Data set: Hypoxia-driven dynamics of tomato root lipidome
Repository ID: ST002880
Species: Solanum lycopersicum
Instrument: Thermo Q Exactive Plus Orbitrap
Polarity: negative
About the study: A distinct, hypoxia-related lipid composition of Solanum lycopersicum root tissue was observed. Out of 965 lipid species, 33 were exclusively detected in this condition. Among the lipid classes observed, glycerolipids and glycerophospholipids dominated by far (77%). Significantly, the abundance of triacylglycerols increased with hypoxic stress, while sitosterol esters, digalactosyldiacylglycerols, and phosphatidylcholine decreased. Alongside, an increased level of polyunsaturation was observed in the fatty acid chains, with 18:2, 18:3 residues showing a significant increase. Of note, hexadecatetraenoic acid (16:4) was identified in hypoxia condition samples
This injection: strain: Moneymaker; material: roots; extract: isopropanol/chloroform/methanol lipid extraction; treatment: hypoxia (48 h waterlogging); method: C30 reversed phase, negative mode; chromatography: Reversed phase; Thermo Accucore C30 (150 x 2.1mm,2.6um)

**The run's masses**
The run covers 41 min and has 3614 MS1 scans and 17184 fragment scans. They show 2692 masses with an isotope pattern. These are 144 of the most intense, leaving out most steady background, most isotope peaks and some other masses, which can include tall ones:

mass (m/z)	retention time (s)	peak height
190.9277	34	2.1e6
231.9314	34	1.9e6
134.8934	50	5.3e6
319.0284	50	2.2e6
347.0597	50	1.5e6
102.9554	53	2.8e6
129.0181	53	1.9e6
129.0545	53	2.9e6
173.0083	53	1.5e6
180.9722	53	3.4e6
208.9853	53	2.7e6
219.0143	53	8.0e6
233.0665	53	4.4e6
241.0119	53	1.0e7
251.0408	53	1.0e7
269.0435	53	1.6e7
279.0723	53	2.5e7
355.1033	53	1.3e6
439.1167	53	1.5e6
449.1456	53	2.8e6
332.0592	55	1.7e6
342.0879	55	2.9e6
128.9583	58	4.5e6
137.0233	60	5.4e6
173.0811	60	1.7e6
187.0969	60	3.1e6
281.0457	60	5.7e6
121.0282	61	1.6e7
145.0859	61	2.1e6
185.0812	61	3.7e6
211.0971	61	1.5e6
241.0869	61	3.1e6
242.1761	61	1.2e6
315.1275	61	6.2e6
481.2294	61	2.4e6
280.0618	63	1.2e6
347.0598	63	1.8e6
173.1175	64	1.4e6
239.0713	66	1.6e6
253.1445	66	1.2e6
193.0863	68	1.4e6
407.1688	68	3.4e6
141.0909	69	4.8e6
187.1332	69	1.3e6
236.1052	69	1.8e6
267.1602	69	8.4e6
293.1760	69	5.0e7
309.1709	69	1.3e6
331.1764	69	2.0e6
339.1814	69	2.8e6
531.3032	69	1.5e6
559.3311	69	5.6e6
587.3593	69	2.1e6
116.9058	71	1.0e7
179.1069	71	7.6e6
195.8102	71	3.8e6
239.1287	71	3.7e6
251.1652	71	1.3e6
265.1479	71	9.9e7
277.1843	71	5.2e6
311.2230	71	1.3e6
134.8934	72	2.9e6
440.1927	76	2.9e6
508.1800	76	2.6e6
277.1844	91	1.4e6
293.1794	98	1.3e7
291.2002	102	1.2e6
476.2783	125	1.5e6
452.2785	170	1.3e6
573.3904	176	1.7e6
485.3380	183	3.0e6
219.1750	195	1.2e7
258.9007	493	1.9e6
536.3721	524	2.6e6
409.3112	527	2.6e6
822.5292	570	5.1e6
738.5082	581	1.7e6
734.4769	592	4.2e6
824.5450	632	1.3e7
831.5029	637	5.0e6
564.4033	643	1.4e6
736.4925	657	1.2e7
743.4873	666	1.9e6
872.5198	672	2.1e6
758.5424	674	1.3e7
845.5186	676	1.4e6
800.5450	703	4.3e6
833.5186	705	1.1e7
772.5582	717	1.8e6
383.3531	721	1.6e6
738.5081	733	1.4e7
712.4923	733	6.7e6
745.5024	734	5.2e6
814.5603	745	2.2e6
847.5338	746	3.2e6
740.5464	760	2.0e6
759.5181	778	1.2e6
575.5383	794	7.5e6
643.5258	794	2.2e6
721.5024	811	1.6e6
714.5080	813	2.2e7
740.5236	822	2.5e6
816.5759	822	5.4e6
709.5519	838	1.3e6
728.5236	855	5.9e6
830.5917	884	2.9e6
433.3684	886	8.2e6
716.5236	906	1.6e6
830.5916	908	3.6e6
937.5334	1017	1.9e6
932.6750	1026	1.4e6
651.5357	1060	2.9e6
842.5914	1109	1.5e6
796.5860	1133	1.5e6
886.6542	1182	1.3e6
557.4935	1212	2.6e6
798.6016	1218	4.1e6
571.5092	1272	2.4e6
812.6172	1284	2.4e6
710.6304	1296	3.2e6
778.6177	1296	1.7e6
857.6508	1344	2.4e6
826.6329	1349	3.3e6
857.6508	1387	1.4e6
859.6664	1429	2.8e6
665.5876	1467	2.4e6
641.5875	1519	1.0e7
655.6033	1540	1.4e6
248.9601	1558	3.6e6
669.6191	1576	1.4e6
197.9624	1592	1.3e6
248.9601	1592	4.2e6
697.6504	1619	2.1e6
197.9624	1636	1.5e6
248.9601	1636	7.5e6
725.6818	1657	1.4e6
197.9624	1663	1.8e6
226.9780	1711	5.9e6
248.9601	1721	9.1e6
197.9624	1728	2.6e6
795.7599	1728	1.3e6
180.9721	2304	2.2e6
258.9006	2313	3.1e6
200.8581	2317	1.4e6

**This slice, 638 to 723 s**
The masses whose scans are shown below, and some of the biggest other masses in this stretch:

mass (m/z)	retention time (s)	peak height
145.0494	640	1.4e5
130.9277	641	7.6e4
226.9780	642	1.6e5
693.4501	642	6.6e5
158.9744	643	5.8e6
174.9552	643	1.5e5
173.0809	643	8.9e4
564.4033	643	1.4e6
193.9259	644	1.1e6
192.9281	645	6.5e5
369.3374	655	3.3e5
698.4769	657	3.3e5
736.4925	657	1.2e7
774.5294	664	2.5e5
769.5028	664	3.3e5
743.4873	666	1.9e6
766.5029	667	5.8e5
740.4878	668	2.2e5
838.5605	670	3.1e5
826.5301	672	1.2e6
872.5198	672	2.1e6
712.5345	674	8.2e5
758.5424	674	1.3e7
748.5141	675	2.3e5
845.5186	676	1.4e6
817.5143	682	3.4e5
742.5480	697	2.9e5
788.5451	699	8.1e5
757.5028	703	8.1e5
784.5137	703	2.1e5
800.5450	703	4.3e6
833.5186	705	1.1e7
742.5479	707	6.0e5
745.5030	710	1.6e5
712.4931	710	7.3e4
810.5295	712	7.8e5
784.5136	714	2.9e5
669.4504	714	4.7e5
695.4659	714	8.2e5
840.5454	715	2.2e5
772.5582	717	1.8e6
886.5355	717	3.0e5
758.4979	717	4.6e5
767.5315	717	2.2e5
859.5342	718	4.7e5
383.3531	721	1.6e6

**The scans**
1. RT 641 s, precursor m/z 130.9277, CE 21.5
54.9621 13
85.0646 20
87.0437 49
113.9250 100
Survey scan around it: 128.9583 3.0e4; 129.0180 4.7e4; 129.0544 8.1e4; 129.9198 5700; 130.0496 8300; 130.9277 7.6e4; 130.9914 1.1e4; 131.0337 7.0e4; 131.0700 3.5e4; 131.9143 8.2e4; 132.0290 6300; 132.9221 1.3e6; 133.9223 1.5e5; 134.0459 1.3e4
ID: Reads as inorganic or metal-containing ion. This scan alone may not settle the call. Confidence 0.78. The spectrum may be mixed.

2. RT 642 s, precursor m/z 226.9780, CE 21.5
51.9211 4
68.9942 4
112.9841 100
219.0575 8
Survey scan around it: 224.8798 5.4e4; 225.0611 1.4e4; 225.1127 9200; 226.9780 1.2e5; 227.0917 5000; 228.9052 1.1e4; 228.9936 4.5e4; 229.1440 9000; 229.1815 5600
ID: Reads as inorganic or metal-containing ion. This scan alone may not settle the call. Confidence 0.78.

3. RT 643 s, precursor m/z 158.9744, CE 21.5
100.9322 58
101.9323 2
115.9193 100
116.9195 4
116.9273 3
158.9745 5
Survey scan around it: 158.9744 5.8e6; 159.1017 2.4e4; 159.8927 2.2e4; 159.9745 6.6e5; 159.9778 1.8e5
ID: Reads as inorganic or metal-containing ion. Confidence 0.80.

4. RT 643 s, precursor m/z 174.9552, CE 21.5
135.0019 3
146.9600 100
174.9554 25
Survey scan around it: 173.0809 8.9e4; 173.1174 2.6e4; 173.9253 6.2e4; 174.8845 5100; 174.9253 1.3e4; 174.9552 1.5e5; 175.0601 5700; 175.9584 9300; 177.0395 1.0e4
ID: Reads as inorganic or metal-containing ion. This scan alone may not settle the call. Confidence 0.78.

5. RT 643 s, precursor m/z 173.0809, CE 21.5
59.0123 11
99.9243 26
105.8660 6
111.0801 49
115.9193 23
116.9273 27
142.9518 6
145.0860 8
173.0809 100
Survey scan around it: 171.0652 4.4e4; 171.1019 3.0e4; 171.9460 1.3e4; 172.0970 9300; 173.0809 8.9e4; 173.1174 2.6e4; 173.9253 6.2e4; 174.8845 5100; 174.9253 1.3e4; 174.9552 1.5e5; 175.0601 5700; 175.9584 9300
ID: Reads as inorganic or metal-containing ion. This scan alone may not settle the call. Confidence 0.78.

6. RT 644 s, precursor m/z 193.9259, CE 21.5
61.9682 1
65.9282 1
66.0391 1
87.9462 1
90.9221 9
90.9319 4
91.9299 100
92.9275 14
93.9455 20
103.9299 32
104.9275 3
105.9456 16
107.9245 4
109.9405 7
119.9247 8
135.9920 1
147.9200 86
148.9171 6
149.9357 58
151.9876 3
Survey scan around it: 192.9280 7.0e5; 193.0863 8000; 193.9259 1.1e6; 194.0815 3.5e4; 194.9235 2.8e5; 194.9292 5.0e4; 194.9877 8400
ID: Reads as inorganic or metal-containing ion. Confidence 0.80.

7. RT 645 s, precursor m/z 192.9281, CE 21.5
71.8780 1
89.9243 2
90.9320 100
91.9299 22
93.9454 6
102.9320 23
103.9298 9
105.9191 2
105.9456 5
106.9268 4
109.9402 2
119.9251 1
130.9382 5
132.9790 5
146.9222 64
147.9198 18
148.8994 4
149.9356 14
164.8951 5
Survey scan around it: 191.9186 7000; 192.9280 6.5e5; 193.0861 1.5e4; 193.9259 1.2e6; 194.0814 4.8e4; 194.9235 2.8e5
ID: Reads as inorganic or metal-containing ion. Confidence 0.80.

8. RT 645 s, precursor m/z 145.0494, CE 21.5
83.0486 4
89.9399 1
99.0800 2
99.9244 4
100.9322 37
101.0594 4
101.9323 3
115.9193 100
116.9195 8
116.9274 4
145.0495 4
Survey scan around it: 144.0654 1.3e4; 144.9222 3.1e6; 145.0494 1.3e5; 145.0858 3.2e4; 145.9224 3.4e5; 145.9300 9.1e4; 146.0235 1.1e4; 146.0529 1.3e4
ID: Reads as inorganic or metal-containing ion. Confidence 0.80. The spectrum may be mixed.

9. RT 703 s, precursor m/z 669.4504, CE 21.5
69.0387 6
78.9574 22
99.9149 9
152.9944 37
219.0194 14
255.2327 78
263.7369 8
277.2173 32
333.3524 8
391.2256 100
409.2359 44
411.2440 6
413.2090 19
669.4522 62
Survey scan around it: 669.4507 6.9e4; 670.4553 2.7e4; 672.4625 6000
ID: Fragments are those of a phosphatidic acid. Mass fits PA 16:0_18:3, C37H67O8P, as [M-H]-. Chain lengths come from the fragments; sn-positions and double-bond positions are open.
Annotated peaks:
255.2327 C16H31O2-
277.2173 C18H29O2-
333.3524 C24H45-
391.2256 C19H36O6P-
409.2359 C19H38O7P-
413.2090 C21H34O6P-
669.4522 precursor

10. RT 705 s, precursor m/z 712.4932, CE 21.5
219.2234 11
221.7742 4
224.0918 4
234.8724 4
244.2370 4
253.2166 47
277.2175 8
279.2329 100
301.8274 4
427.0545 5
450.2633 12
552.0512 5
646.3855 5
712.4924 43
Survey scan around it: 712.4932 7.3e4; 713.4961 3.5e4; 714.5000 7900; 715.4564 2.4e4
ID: Ion C39H71NO8P-, likely [M-H]- of C39H72NO8P; structure open. Confidence 0.97. Class: Glycerophospholipids.
Annotated peaks:
224.0918 C11H14NO4-
253.2166 C16H29O2-
277.2175 C18H29O2-
279.2329 C18H31O2-
450.2633 C21H41NO7P-
712.4924 precursor

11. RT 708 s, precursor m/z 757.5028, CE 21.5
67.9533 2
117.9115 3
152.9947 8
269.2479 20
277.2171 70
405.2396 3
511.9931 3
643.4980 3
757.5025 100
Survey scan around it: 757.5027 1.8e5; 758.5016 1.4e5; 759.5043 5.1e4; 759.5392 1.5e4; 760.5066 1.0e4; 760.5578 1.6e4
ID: The fragments point to phosphatidylglycerol (or its isomer BMP): PG 17:0_18:3, C41H75O10P, [M-H]-.
Annotated peaks:
152.9947 C3H6O5P-
269.2479 C17H33O2-
277.2171 C18H29O2-
405.2396 C20H38O6P-
757.5025 precursor

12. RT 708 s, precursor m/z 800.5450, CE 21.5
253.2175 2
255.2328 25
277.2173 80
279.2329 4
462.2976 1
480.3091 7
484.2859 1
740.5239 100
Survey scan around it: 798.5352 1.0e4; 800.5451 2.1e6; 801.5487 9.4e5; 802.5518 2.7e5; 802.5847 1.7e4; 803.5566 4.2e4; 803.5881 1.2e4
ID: phosphatidylcholine; PC 16:0_18:3; C42H78NO8P; [M+HCOO]-.
Annotated peaks:
255.2328 C16H31O2-
277.2173 C18H29O2-
279.2329 C18H31O2-
480.3091 C23H47NO7P-
740.5239 C41H75NO8P-

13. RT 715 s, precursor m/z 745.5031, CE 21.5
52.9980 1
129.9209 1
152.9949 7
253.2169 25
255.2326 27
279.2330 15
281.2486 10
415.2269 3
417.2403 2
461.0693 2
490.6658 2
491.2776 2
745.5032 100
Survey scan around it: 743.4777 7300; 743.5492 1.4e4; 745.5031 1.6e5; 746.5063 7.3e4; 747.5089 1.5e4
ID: Lipid: PG 34:2 (C40H75O10P, [M-H]-).
Annotated peaks:
152.9949 C3H6O5P-
253.2169 C16H29O2-
255.2326 C16H31O2-
279.2330 C18H31O2-
281.2486 C18H33O2-
417.2403 C21H38O6P-
491.2776 C24H44O8P-
745.5032 precursor

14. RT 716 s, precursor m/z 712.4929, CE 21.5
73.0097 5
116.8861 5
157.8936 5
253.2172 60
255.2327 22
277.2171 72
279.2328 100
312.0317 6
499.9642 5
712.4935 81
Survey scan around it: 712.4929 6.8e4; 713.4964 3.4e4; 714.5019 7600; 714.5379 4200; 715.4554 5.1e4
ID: Ion C39H71NO8P-, likely [M-H]- of C39H72NO8P; structure open. Confidence 0.97.
Annotated peaks:
253.2172 C16H29O2-
255.2327 C16H31O2-
277.2171 C18H29O2-
279.2328 C18H31O2-
712.4935 precursor

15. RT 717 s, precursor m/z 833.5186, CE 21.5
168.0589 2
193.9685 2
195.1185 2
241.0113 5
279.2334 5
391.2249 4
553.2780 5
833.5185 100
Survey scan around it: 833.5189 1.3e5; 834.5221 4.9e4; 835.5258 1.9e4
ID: Ion formula C43H78O13P-; adduct and structure open. Confidence 1.00. Class: Glycerophospholipids.
Annotated peaks:
168.0589 C12H8O-•
195.1185 C15H15-
241.0113 C6H10O8P-
279.2334 C18H31O2-
391.2249 C19H36O6P-
553.2780 C25H46O11P-
833.5185 precursor

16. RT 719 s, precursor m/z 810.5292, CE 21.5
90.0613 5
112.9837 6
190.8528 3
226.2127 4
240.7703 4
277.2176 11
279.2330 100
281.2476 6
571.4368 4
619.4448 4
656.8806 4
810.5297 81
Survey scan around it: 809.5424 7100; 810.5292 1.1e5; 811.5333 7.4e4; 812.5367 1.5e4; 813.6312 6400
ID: Ion formula C44H77NO10P-; adduct and structure open. Confidence 0.93. Class: Glycerophospholipids.
Annotated peaks:
277.2176 C18H29O2-
279.2330 C18H31O2-
281.2476 C18H33O2-
571.4368 C36H59O5-
810.5297 precursor

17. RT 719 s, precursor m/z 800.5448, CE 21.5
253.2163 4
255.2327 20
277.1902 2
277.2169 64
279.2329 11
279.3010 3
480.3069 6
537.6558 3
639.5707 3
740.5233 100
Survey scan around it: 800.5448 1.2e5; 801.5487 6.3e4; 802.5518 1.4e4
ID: Fragments are those of a phosphatidylcholine. Mass fits PC 16:0_18:3, C42H78NO8P, as [M+HCOO]-.
Annotated peaks:
255.2327 C16H31O2-
277.2169 C18H29O2-
279.2329 C18H31O2-
740.5233 C41H75NO8P-

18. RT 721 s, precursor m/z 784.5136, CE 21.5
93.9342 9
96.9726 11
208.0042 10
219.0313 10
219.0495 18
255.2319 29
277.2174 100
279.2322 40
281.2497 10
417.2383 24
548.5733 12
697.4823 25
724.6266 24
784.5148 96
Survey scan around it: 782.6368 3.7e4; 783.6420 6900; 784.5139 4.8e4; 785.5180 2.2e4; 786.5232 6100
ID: PS 18:1_18:2, C42H76NO10P, [M-H]-; phosphatidylserine by its class-specific fragments.
Annotated peaks:
255.2319 C16H31O2-
277.2174 C18H29O2-
279.2322 C18H31O2-
697.4823 C39H70O8P-
784.5148 precursor

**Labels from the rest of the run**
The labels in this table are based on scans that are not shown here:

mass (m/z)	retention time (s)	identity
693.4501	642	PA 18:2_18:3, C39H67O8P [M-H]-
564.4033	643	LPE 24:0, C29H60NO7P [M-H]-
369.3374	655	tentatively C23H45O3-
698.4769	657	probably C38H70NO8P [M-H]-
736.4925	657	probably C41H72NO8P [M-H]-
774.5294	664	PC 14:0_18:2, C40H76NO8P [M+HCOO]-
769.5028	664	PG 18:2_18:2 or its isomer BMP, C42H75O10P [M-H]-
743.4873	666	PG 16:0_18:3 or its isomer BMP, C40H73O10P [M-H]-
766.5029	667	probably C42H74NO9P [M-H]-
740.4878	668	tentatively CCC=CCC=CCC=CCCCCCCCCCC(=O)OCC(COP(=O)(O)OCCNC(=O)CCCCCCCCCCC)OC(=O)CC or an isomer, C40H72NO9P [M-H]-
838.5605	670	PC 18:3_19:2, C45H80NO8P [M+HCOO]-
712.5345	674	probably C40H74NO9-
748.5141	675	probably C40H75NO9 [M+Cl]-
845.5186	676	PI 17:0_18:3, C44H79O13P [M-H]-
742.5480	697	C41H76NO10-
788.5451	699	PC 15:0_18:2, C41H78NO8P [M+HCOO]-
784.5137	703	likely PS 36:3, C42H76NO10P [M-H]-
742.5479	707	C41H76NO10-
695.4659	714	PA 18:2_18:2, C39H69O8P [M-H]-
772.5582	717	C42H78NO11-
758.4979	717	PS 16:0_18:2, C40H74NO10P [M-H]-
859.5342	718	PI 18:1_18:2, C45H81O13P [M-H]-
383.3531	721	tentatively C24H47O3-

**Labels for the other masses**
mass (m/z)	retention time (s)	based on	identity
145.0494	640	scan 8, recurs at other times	probably an inorganic or metal-containing ion (perhaps background, or a peak's tail)
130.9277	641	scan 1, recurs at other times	probably an inorganic or metal-containing ion (perhaps background, or a peak's tail)
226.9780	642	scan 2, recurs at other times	probably an inorganic or metal-containing ion (perhaps background, or a peak's tail)
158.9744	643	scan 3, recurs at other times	probably an inorganic or metal-containing ion (perhaps background, or a peak's tail)
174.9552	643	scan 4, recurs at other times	probably an inorganic or metal-containing ion (perhaps background, or a peak's tail)
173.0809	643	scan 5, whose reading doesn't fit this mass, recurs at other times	unknown (perhaps background, or a peak's tail)
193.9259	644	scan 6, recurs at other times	probably an inorganic or metal-containing ion (perhaps background, or a peak's tail)
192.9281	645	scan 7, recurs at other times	probably an inorganic or metal-containing ion (perhaps background, or a peak's tail)
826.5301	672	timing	probably [M+CF3COO]- of the molecule that gives 712.5345 (C40H75NO9)
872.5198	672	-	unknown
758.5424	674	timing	probably [M+HCOO]- of the molecule that gives 748.5141 (C40H75NO9)
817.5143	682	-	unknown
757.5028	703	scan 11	PG 17:0_18:3 or its isomer BMP, C41H75O10P [M-H]-
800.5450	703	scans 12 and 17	PC 16:0_18:3, C42H78NO8P [M+HCOO]-
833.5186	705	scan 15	C43H78O13P-
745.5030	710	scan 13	PG 34:2 or its isomer BMP, C40H75O10P [M-H]-
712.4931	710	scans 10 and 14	probably C39H72NO8P [M-H]-
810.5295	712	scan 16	C44H77NO10P-
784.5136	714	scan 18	PS 18:1_18:2, C42H76NO10P [M-H]-
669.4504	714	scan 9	PA 16:0_18:3, C37H67O8P [M-H]-
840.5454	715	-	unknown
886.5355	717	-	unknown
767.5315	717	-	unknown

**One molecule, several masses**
- At 674 s, 2 masses probably come from one molecule, C40H75NO9: 712.5345 [M-H]- and 826.5301 [M+CF3COO]-.
- At 675 s, 2 masses probably come from one molecule, C40H75NO9: 748.5141 [M+Cl]- and 758.5424 [M+HCOO]-.